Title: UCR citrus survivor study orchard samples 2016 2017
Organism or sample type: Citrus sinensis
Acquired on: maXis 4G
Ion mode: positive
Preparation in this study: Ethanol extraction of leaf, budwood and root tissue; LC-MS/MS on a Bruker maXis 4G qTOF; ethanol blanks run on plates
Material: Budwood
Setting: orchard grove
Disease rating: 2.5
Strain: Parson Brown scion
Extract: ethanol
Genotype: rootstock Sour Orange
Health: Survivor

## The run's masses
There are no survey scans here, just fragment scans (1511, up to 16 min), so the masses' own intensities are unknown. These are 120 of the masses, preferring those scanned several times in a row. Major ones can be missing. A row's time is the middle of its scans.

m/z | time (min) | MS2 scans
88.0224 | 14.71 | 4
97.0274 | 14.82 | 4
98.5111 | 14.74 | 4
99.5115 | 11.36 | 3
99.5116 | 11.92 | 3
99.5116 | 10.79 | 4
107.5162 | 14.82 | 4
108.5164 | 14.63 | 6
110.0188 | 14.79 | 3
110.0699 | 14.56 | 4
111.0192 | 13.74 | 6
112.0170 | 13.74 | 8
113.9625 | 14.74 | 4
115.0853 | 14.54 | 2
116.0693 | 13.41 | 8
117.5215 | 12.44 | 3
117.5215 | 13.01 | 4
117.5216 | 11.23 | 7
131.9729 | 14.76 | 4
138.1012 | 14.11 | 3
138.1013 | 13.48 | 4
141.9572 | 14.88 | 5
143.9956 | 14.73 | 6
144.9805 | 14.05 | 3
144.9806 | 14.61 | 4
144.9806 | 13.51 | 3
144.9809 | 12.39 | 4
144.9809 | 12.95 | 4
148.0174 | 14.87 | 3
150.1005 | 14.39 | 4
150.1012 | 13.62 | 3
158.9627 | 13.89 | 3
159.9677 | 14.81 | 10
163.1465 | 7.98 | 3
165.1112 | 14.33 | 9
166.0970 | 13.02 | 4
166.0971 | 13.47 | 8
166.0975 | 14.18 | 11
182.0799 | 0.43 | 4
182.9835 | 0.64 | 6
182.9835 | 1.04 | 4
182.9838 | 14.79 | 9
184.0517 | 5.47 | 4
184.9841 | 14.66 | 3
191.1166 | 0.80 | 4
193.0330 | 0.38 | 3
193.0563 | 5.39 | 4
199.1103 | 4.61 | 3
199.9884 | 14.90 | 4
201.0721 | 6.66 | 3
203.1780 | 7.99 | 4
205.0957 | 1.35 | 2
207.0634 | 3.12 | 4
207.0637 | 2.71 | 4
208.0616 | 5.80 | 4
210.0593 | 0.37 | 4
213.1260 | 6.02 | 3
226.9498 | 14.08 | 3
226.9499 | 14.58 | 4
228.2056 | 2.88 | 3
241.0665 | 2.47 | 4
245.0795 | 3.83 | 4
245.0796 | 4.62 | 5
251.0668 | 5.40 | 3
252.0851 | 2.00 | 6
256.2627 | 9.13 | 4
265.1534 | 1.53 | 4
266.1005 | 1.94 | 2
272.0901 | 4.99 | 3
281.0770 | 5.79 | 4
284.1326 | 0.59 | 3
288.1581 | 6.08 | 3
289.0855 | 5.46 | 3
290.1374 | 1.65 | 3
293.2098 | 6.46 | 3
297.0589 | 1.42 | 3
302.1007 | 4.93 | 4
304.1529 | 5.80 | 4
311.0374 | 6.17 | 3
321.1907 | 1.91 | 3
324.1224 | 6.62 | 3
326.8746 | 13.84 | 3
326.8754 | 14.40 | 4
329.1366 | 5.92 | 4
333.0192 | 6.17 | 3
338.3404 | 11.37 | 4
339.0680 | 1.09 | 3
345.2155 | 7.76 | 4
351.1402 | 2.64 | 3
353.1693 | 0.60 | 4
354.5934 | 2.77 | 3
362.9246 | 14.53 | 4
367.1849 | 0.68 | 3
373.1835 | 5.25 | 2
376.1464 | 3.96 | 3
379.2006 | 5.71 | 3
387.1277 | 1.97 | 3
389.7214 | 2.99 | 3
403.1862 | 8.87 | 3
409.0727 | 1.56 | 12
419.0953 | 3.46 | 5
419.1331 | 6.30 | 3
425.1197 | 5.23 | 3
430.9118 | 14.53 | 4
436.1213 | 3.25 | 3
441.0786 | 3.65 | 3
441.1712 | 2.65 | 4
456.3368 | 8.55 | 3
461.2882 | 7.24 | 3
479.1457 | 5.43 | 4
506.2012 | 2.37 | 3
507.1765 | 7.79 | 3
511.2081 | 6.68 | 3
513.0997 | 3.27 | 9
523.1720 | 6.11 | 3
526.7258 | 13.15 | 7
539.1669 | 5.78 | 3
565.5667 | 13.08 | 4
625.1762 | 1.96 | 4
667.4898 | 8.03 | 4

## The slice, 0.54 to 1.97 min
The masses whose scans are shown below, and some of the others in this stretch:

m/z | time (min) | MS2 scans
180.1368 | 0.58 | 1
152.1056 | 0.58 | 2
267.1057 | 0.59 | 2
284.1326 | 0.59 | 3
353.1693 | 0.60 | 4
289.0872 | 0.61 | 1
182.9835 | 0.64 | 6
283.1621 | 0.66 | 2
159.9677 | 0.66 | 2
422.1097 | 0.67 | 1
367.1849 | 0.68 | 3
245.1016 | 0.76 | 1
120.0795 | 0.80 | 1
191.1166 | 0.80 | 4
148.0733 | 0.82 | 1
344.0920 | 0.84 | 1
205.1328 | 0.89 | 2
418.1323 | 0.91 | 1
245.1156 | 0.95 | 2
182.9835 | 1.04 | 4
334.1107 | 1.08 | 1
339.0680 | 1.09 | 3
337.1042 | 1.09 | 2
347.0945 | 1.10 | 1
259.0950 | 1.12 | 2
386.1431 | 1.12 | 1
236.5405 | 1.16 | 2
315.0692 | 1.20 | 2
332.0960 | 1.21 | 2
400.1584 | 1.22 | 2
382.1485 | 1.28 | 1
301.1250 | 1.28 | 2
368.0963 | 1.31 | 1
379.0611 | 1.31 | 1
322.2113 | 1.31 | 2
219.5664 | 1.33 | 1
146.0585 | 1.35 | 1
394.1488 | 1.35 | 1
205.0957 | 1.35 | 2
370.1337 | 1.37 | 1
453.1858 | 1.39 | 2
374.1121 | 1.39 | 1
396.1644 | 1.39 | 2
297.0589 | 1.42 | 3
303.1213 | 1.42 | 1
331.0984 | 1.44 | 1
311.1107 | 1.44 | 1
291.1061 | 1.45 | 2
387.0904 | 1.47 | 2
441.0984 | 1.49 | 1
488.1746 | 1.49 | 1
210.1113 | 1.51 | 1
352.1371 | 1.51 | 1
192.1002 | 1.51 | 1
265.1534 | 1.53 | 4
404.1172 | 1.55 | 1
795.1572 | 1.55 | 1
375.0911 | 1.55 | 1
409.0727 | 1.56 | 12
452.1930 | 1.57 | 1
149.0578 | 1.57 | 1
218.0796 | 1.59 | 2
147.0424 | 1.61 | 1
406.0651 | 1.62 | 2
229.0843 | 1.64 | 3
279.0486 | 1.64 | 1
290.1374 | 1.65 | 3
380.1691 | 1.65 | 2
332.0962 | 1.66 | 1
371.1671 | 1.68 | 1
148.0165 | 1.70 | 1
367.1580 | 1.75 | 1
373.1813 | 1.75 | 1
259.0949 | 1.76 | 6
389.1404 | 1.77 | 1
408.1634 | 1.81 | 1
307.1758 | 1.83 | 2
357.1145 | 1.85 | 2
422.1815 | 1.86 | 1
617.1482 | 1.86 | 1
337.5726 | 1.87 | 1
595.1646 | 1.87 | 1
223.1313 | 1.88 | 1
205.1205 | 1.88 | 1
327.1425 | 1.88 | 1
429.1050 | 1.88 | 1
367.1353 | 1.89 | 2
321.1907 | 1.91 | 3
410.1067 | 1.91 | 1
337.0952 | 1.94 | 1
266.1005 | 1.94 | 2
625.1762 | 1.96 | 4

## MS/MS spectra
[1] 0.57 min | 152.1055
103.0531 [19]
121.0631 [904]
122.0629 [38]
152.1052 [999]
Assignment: Ion formula C9H14NO+; adduct and structure open.
Fragment ions: m/z 152.1052 C9H14NO+ (precursor); m/z 121.0631 C8H9O+ (CH5N lost)

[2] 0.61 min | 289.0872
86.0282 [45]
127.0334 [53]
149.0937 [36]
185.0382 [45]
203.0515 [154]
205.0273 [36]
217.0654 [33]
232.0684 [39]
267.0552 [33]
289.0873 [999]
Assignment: Ion formula C10H18NaO8+; adduct and structure open. A better scan would help confirm this.

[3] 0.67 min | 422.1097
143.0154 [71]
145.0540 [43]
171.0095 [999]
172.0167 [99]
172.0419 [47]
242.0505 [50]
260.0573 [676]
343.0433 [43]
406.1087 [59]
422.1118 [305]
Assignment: Likely formula C16H23NO10S ([M+H]+, ion C16H24NO10S+).
Fragment ions: m/z 422.1118 C16H24NO10S+ (precursor); m/z 343.0433 C14H15O8S+; m/z 260.0573 C10H14NO5S+; m/z 242.0505 C6H12NO9+; m/z 172.0419 C7H10NO2S+; m/z 171.0095 C7H7O3S+; m/z 143.0154 C6H7O2S+

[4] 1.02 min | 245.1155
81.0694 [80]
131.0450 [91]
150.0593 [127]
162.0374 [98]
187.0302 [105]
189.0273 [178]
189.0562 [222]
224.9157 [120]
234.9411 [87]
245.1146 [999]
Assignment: Ion formula C15H17O3+; adduct and structure open. A better scan would help confirm this.

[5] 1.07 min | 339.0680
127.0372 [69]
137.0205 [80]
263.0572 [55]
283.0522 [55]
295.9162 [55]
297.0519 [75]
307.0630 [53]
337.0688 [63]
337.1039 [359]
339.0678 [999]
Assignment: Best ion formula, uncertain: C13H16NaO9+. This ion alone may not settle the call.

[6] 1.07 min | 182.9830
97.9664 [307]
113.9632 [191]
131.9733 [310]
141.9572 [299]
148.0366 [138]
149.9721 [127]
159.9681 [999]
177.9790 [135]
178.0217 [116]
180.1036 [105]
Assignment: Reads as inorganic or metal-containing ion.

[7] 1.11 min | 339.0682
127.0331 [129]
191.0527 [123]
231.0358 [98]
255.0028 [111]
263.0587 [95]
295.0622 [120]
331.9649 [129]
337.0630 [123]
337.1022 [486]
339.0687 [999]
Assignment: Best ion formula, uncertain: C15H15O9+. A better scan would help confirm this.

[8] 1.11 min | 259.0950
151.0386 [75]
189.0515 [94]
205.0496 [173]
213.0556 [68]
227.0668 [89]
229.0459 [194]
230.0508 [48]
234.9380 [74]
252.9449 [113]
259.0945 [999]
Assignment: Best ion formula, uncertain: C15H15O4+.

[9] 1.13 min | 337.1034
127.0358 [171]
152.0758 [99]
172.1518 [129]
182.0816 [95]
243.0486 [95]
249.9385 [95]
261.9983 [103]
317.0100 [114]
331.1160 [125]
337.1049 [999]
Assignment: Best ion formula, uncertain: C18H18NaO5+. A better scan would help confirm this.

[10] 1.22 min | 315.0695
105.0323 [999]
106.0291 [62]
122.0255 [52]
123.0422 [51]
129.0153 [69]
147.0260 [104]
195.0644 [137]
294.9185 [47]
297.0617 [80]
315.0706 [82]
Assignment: [M+H]+ of C13H14O9; best candidate, uncertain: 2-benzoyloxy-3,4,5-trihydroxyhexanedioic acid, O=C(OC(C(=O)O)C(O)C(O)C(O)C(=O)O)c1ccccc1.
Fragment ions: m/z 315.0706 C13H15O9+ (precursor); m/z 195.0644 C10H11O4+; m/z 123.0422 C7H7O2+; m/z 105.0323 C7H5O+
Ranked candidates for C13H14O9 [M+H]+: 2-benzoyloxy-3,4,5-trihydroxyhexanedioic acid, O=C(OC(C(=O)O)C(O)C(O)C(O)C(=O)O)c1ccccc1 (53%); other (47%)

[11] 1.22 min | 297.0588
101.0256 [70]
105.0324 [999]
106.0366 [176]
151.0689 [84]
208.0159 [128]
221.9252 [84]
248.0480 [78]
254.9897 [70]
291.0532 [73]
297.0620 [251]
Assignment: Best ion formula, uncertain: C13H13O8+. A better scan would help confirm this.
Fragment ions: m/z 105.0324 C7H5O+

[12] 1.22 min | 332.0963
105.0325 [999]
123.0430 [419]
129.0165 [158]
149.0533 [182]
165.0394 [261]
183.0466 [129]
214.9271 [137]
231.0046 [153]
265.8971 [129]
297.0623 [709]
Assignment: Elutes with scan 10, and the two masses fit one molecule, C13H14O9, as [M+H]+ there and [M+NH4]+ here. The ion is then C13H18NO9+.

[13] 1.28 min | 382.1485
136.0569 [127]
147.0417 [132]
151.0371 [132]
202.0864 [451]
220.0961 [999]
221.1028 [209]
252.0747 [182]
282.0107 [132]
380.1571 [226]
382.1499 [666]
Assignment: Ion formula C18H24NO8+; adduct and structure open. This ion alone may not settle the call.
Fragment ions: m/z 382.1499 C18H24NO8+ (precursor); m/z 220.0961 C12H14NO3+; m/z 202.0864 C12H12NO2+; m/z 151.0371 C8H7O3+; m/z 147.0417 C9H7O2+

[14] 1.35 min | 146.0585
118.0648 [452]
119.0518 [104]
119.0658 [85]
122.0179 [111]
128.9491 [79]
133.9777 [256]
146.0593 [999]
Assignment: Ion formula C9H8NO+; adduct and structure open. Possibly formed in the source.

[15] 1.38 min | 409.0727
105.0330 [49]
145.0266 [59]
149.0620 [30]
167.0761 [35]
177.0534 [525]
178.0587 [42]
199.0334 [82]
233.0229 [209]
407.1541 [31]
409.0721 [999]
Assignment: Likely formula C16H18O11 ([M+Na]+, ion C16H18NaO11+).
Fragment ions: m/z 409.0721 C16H18NaO11+ (precursor); m/z 199.0334 C10H8NaO3+; m/z 177.0534 C10H9O3+; m/z 145.0266 C9H5O2+; m/z 105.0330 C7H5O+

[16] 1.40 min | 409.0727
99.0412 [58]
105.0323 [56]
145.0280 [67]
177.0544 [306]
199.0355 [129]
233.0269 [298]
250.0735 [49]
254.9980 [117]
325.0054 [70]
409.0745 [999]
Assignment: Likely O-Feruloylgalactaric acid, COc1cc(C=CC(=O)OC(C(=O)O)C(O)C(O)C(O)C(=O)O)ccc1O (C16H18O11, [M+Na]+). Likely class: Organooxygen compounds. A better scan would help confirm this.
Fragment ions: m/z 409.0745 C16H18NaO11+ (precursor); m/z 254.9980 C6H7O11+; m/z 199.0355 C10H8NaO3+; m/z 177.0544 C10H9O3+ feruloyl acylium; m/z 145.0280 C9H5O2+; m/z 105.0323 C7H5O+; m/z 99.0412 C3H8NaO2+
Ranked candidates for C16H18O11 [M+Na]+: O-Feruloylgalactaric acid, COc1cc(C=CC(=O)OC(C(=O)O)C(O)C(O)C(O)C(=O)O)ccc1O (80%); other (20%)

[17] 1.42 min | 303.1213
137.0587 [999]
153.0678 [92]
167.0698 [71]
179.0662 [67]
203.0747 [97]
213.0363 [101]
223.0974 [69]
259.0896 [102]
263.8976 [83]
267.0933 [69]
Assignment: Best ion formula, uncertain: C17H19O5+. A better scan would help confirm this.
Fragment ions: m/z 167.0698 C9H11O3+; m/z 153.0678 C12H9+; m/z 137.0587 C8H9O2+

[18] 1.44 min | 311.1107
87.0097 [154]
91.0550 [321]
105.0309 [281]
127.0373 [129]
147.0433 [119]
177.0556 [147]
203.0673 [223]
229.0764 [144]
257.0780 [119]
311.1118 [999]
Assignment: Best ion formula, uncertain: C15H19O7+. A better scan would help confirm this.

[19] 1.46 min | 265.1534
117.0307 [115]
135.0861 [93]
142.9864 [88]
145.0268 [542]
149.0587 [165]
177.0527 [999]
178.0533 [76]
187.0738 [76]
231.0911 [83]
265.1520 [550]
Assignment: Tentatively Feruloylputrescine, COc1cc(C=CC(=O)NCCCCN)ccc1O or a related isomer (C14H20N2O3, [M+H]+). Likely class: Cinnamic acids and derivatives.
Fragment ions: m/z 265.1520 C14H21N2O3+ (precursor); m/z 187.0738 C12H11O2+; m/z 177.0527 C10H9O3+ (C4H12N2 lost); m/z 149.0587 C9H9O2+; m/z 145.0268 C9H5O2+
Ranked candidates for C14H20N2O3 [M+H]+: Feruloylputrescine, COc1cc(C=CC(=O)NCCCCN)ccc1O (43%); COc1ccc(C=CC(=O)NCCCCN)cc1O (20%); other (37%)

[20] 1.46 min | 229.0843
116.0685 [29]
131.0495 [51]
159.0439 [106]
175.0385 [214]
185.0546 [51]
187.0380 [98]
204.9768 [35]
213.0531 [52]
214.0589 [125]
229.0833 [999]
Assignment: Best ion formula, uncertain: C14H13O3+.
Fragment ions: m/z 229.0833 C14H13O3+ (precursor); m/z 213.0531 C13H9O3+ (CH4 lost); m/z 187.0380 C11H7O3+ (C3H6 lost); m/z 175.0385 C10H7O3+ (C4H6 lost); m/z 159.0439 C10H7O2+ (C4H6O lost); m/z 131.0495 C9H7O+ (C5H6O2 lost)
Ranked candidates: Seselin, CC1(C)C=Cc2c(ccc3ccc(=O)oc23)O1 as [M+H]+ (7%); Marmesin, CC(C)(O)C1Cc2cc3ccc(=O)oc3cc2O1 as [M+H-H2O]+ (4%); other (89%)

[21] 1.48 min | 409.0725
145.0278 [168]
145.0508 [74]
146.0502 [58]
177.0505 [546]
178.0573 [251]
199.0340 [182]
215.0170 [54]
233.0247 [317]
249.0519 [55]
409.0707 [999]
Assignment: Likely O-Feruloylgalactaric acid, COc1cc(C=CC(=O)OC(C(=O)O)C(O)C(O)C(O)C(=O)O)ccc1O (C16H18O11, [M+Na]+).
Fragment ions: m/z 409.0707 C16H18NaO11+ (precursor); m/z 233.0247 C6H10NaO8+; m/z 215.0170 C8H7O7+; m/z 199.0340 C10H8NaO3+; m/z 177.0505 C8H10NaO3+; m/z 145.0278 C9H5O2+
Ranked candidates for C16H18O11 [M+Na]+: O-Feruloylgalactaric acid, COc1cc(C=CC(=O)OC(C(=O)O)C(O)C(O)C(O)C(=O)O)ccc1O (79%); other (21%)

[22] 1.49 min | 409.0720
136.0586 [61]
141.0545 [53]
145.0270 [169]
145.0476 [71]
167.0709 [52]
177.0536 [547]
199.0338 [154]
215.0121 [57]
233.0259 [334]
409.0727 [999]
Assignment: Likely O-Feruloylgalactaric acid, COc1cc(C=CC(=O)OC(C(=O)O)C(O)C(O)C(O)C(=O)O)ccc1O (C16H18O11, [M+Na]+). Likely class: Organooxygen compounds.
Fragment ions: m/z 409.0727 C16H18NaO11+ (precursor); m/z 199.0338 C10H8NaO3+; m/z 177.0536 C10H9O3+ feruloyl acylium; m/z 145.0476 C6H9O4+; m/z 145.0270 C9H5O2+; m/z 141.0545 C7H9O3+
Ranked candidates for C16H18O11 [M+Na]+: O-Feruloylgalactaric acid, COc1cc(C=CC(=O)OC(C(=O)O)C(O)C(O)C(O)C(=O)O)ccc1O (80%); other (20%)

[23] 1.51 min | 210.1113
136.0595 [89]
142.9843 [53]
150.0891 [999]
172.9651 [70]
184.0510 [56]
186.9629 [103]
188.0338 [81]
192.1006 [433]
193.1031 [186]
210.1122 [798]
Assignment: Best ion formula, uncertain: C11H16NO3+.
Fragment ions: m/z 210.1122 C11H16NO3+ (precursor); m/z 192.1006 C11H14NO2+ (H2O lost); m/z 150.0891 C9H12NO+ (C2H4O2 lost)

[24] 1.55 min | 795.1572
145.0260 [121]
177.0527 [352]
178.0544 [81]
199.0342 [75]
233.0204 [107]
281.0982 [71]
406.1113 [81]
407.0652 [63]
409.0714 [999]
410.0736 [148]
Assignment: Elutes with scan 16, and the two masses fit one molecule, C16H18O11, as [M+Na]+ there and [2M+Na]+ here. Likely O-Feruloylgalactaric acid, COc1cc(C=CC(=O)OC(C(=O)O)C(O)C(O)C(O)C(=O)O)ccc1O (C16H18O11, [2M+Na]+). This ion alone may not settle the call.
Fragment ions: m/z 199.0342 C10H8NaO3+; m/z 177.0527 C10H9O3+ feruloyl acylium

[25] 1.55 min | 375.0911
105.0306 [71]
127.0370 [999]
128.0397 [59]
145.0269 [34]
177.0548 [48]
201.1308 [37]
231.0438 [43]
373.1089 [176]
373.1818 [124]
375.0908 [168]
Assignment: Best ion formula, uncertain: C15H19O11+. A better scan would help confirm this.
Fragment ions: m/z 375.0908 C15H19O11+ (precursor); m/z 177.0548 C10H9O3+; m/z 127.0370 C6H7O3+

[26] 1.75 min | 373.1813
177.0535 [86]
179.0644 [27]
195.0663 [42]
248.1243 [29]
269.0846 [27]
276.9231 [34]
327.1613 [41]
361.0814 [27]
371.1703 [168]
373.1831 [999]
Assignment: Not annotated.

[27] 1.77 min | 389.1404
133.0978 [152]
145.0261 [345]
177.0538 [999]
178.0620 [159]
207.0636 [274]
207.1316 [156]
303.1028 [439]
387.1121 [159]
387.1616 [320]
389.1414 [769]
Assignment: Likely formula C15H26O10 ([M+Na]+, ion C15H26NaO10+). A better scan would help confirm this.
Fragment ions: m/z 389.1414 C15H26NaO10+ (precursor); m/z 207.0636 C11H11O4+; m/z 177.0538 C10H9O3+

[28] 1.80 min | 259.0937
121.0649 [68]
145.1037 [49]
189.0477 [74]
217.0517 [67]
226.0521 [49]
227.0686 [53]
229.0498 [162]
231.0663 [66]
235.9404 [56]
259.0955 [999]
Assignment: Low-mass fragments fit 121.0649 C8H9O+.

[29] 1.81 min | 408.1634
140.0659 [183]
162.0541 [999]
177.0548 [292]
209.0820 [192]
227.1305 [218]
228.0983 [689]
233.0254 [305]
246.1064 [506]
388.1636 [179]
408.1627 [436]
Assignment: Likely formula C20H25NO8 ([M+H]+, ion C20H26NO8+). A better scan would help confirm this.
Fragment ions: m/z 408.1627 C20H26NO8+ (precursor); m/z 233.0254 C8H9O8+; m/z 177.0548 C10H9O3+; m/z 162.0541 C9H8NO2+

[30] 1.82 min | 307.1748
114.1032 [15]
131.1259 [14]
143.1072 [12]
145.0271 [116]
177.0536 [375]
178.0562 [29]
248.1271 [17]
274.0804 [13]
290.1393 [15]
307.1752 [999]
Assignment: Likely Feruloyl agmatine, COc1cc(C=CC(=O)NCCCCNC(=N)N)ccc1O (C15H22N4O3, [M+H]+). Likely class: Cinnamic acids and derivatives.
Fragment ions: m/z 307.1752 C15H23N4O3+ (precursor); m/z 248.1271 C14H18NO3+ from *CCCCNC(=O)C=Cc1ccc(O)c(OC)c1; m/z 177.0536 C10H9O3+ feruloyl acylium; m/z 145.0271 C9H5O2+
Ranked candidates for C15H22N4O3 [M+H]+: Feruloyl agmatine, COc1cc(C=CC(=O)NCCCCNC(=N)N)ccc1O (83%); other (17%)

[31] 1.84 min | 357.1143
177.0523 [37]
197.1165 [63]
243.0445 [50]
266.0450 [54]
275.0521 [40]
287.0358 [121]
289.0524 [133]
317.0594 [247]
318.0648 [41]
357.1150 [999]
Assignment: Best ion formula, uncertain: C16H21O9+. A better scan would help confirm this.

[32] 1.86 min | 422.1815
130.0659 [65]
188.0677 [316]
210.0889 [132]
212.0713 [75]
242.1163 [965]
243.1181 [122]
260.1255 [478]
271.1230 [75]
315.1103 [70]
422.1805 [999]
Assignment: Likely formula C21H27NO8 ([M+H]+, ion C21H28NO8+). Likely class: Quinolines and derivatives.
Fragment ions: m/z 422.1805 C21H28NO8+ (precursor); m/z 260.1255 C15H18NO3+; m/z 242.1163 C15H16NO2+; m/z 210.0889 C14H12NO+; m/z 188.0677 C11H10NO2+
Ranked candidates for C21H27NO8 [M+H]+: COc1c2c(nc3ccccc13)OC(C)(C)C(OC1OC(CO)C(O)C(O)C1O)C2 (in silico) (12%); other (88%)

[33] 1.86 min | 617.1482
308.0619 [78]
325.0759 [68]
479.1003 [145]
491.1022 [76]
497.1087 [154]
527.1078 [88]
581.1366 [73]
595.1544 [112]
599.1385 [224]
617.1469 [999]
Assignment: Best ion formula, uncertain: C27H30NaO15+.
Fragment ions: m/z 617.1469 C27H30NaO15+ (precursor); m/z 527.1078 C24H24NaO12+ (C3H6O3 lost); m/z 497.1087 C25H21O11+; m/z 491.1022 C19H23O15+; m/z 325.0759 C11H17O11+
Ranked candidates for C27H30O15 [M+Na]+: Vicenin 2, O=c1cc(-c2ccc(O)cc2)oc2c(C3OC(CO)C(O)C(O)C3O)c(O)c(C3OC(CO)C(O)C(O)C3O)c(O)c12 (26%); other (74%)

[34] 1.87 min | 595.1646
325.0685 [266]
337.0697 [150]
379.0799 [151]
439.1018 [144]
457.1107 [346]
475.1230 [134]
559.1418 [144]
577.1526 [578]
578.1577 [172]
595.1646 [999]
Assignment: Vicenin 2, C27H30O15, [M+H]+, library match (level 2). SMILES O=c1cc(-c2ccc(O)cc2)oc2c(C3OC(CO)C(O)C(O)C3O)c(O)c(C3OC(CO)C(O)C(O)C3O)c(O)c12.
Fragment ions: m/z 595.1646 C27H31O15+ (precursor); m/z 577.1526 C27H29O14+ (H2O lost); m/z 559.1418 C27H27O13+ (2 H2O lost); m/z 475.1230 C23H23O11+; m/z 457.1107 C23H21O10+; m/z 439.1018 C16H23O14+; m/z 337.0697 C19H13O6+; m/z 325.0685 C18H13O6+

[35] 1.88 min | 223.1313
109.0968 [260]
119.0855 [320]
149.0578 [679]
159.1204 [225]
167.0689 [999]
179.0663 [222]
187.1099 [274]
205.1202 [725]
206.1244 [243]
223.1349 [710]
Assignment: Losses from the precursor: H2O to 205.1202, 2 H2O to 187.1099, C4H8 to 167.0689. Candidate ion formulas, none certain: C13H19O3+, score 0.88. If C13H19O3+: assigned product ions: 205.1202 C13H17O2+, 187.1099 C13H15O+, 167.0689 C9H11O3+, 149.0578 C9H9O2+, 119.0855 C9H11+.

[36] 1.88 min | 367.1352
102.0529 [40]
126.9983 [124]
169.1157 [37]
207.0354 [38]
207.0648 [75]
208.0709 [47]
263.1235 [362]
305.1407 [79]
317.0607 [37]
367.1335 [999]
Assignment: Best ion formula, uncertain: C16H24NaO8+. A better scan would help confirm this.
Fragment ions: m/z 367.1335 C16H24NaO8+ (precursor); m/z 207.0648 C11H11O4+; m/z 126.9983 C3H4NaO4+

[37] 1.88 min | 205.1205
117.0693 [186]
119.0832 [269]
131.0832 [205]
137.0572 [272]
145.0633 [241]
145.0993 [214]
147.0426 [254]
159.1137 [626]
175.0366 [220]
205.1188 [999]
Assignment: Best ion formula, uncertain: C13H17O2+.

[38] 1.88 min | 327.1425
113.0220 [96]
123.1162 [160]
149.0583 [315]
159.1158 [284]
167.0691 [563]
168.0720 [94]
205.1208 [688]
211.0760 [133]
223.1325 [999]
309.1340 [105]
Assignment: Best ion formula, uncertain: C16H23O7+.
Fragment ions: m/z 223.1325 C13H19O3+; m/z 205.1208 C13H17O2+; m/z 167.0691 C9H11O3+; m/z 159.1158 C12H15+; m/z 149.0583 C9H9O2+; m/z 123.1162 C9H15+; m/z 113.0220 C5H5O3+

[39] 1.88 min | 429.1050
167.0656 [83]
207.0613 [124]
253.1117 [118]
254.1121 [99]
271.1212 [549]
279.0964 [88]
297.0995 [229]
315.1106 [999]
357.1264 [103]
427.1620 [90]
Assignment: Candidate ion formulas, none certain: C20H21N4O3S2+, score 0.10.

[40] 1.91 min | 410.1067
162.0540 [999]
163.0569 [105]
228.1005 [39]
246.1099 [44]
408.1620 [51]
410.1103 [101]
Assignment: Likely formula C18H19NO10 ([M+H]+, ion C18H20NO10+). Likely class: Organooxygen compounds.
Fragment ions: m/z 246.1099 C14H16NO3+; m/z 162.0540 C9H8NO2+

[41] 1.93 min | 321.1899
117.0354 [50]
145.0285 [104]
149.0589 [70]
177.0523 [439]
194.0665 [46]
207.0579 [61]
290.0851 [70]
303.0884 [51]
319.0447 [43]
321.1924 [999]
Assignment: Likely formula C16H24N4O3 ([M+H]+, ion C16H25N4O3+). A better scan would help confirm this.
Fragment ions: m/z 321.1924 C16H25N4O3+ (precursor); m/z 177.0523 C10H9O3+; m/z 149.0589 C9H9O2+; m/z 145.0285 C9H5O2+
Ranked candidates for C16H24N4O3 [M+H]+: COc1cc(C=CC(=O)NCCCCCNC(=N)N)ccc1O (in silico) (16%); other (84%)

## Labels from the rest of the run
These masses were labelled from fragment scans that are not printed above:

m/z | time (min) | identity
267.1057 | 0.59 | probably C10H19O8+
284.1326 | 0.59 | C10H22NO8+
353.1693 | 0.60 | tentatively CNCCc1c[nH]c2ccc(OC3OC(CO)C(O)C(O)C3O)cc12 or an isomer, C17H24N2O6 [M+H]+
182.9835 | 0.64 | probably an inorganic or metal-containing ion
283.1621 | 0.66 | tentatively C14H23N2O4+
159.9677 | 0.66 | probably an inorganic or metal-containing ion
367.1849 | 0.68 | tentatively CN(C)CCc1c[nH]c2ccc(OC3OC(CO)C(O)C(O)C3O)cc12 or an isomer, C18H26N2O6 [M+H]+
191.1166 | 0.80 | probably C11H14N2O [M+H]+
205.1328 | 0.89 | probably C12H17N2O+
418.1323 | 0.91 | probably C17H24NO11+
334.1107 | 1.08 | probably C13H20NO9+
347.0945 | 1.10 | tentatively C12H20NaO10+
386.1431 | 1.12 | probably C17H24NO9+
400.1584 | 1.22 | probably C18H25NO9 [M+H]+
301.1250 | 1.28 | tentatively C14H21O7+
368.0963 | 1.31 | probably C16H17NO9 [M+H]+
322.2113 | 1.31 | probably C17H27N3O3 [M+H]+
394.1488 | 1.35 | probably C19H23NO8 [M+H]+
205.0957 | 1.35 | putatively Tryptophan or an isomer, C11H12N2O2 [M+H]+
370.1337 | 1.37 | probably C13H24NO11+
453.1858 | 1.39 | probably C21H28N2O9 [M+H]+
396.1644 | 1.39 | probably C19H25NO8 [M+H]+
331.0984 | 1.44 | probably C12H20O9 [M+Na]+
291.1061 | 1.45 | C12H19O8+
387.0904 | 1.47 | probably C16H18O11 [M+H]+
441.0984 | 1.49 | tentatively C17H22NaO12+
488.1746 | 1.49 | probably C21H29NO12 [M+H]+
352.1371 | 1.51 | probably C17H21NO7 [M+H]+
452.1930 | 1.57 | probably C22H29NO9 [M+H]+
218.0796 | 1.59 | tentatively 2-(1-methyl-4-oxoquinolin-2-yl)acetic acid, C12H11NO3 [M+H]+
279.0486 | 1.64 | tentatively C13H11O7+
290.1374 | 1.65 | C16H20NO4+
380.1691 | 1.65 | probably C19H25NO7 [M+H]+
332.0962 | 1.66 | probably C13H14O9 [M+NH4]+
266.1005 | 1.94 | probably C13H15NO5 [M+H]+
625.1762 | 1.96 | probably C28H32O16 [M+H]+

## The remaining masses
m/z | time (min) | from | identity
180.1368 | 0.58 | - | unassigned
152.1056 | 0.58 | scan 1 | C9H14NO+
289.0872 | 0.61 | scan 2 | probably C10H18NaO8+
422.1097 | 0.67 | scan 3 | probably C16H23NO10S [M+H]+
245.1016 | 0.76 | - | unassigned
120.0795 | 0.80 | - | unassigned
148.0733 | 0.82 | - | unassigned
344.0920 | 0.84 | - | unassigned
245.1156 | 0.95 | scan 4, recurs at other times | probably C15H17O3+ (perhaps background, or a peak's tail)
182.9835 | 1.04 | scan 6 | probably an inorganic or metal-containing ion
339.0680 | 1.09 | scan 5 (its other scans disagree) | tentatively C13H16NaO9+
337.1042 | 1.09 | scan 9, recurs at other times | tentatively C18H18NaO5+ (perhaps background, or a peak's tail)
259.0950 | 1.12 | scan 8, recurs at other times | tentatively C15H15O4+ (perhaps background, or a peak's tail)
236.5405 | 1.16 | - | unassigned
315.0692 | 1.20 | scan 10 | tentatively 2-benzoyloxy-3,4,5-trihydroxyhexanedioic acid, C13H14O9 [M+H]+
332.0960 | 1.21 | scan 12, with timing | probably [M+NH4]+ of the molecule that gives 315.0692 (C13H14O9)
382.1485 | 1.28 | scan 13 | probably C18H24NO8+
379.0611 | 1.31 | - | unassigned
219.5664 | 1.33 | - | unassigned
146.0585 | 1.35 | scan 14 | probably C9H8NO+
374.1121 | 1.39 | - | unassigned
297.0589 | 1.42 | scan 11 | tentatively C13H13O8+
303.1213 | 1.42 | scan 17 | tentatively C17H19O5+
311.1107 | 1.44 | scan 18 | tentatively C15H19O7+
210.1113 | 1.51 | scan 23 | tentatively C11H16NO3+
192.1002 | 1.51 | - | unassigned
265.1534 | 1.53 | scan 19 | tentatively Feruloylputrescine or an isomer, C14H20N2O3 [M+H]+
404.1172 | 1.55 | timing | probably [M+NH4]+ of the molecule that gives 409.0727 (likely O-Feruloylgalactaric acid)
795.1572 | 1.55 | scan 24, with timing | probably [2M+Na]+ of the molecule that gives 409.0727 (likely O-Feruloylgalactaric acid)
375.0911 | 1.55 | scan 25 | tentatively C15H19O11+
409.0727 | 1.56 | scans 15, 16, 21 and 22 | likely O-Feruloylgalactaric acid, C16H18O11 [M+Na]+
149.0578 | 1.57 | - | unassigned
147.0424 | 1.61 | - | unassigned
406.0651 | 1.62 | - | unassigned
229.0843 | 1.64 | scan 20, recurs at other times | tentatively C14H13O3+ (perhaps background, or a peak's tail)
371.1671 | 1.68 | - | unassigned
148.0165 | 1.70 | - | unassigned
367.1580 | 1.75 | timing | probably [M+H]+ of the molecule that gives 389.1404 (C15H26O10)
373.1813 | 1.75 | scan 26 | unassigned
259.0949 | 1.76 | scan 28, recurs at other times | unassigned (perhaps background, or a peak's tail)
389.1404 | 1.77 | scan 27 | probably C15H26O10 [M+Na]+
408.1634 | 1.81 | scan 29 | probably C20H25NO8 [M+H]+
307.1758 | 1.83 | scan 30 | likely Feruloyl agmatine, C15H22N4O3 [M+H]+
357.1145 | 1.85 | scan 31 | tentatively C16H21O9+
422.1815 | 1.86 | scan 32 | probably C21H27NO8 [M+H]+
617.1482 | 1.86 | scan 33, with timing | probably [M+Na]+ of the molecule that gives 595.1646 (putatively Vicenin 2)
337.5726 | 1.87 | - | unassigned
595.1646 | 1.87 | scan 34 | putatively Vicenin 2, C27H30O15 [M+H]+
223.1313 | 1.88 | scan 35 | unassigned
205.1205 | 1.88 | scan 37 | tentatively C13H17O2+
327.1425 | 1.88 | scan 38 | tentatively C16H23O7+
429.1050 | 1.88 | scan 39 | unassigned
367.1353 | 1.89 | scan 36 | tentatively C16H24NaO8+
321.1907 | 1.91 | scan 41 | probably C16H24N4O3 [M+H]+
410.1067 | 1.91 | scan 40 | probably C18H19NO10 [M+H]+
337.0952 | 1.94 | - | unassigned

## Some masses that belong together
- At 1.20 min, 2 masses probably come from one molecule, tentatively 2-benzoyloxy-3,4,5-trihydroxyhexanedioic acid (C13H14O9): 315.0692 [M+H]+ and 332.0960 [M+NH4]+.
- At 1.56 min, 3 masses probably come from one molecule, likely O-Feruloylgalactaric acid (C16H18O11): 409.0727 [M+Na]+, 404.1172 [M+NH4]+ and 795.1572 [2M+Na]+.
- At 1.77 min, 2 masses probably come from one molecule, C15H26O10: 389.1404 [M+Na]+ and 367.1580 [M+H]+.
- At 1.87 min, 2 masses probably come from one molecule, putatively Vicenin 2 (C27H30O15): 595.1646 [M+H]+ and 617.1482 [M+Na]+.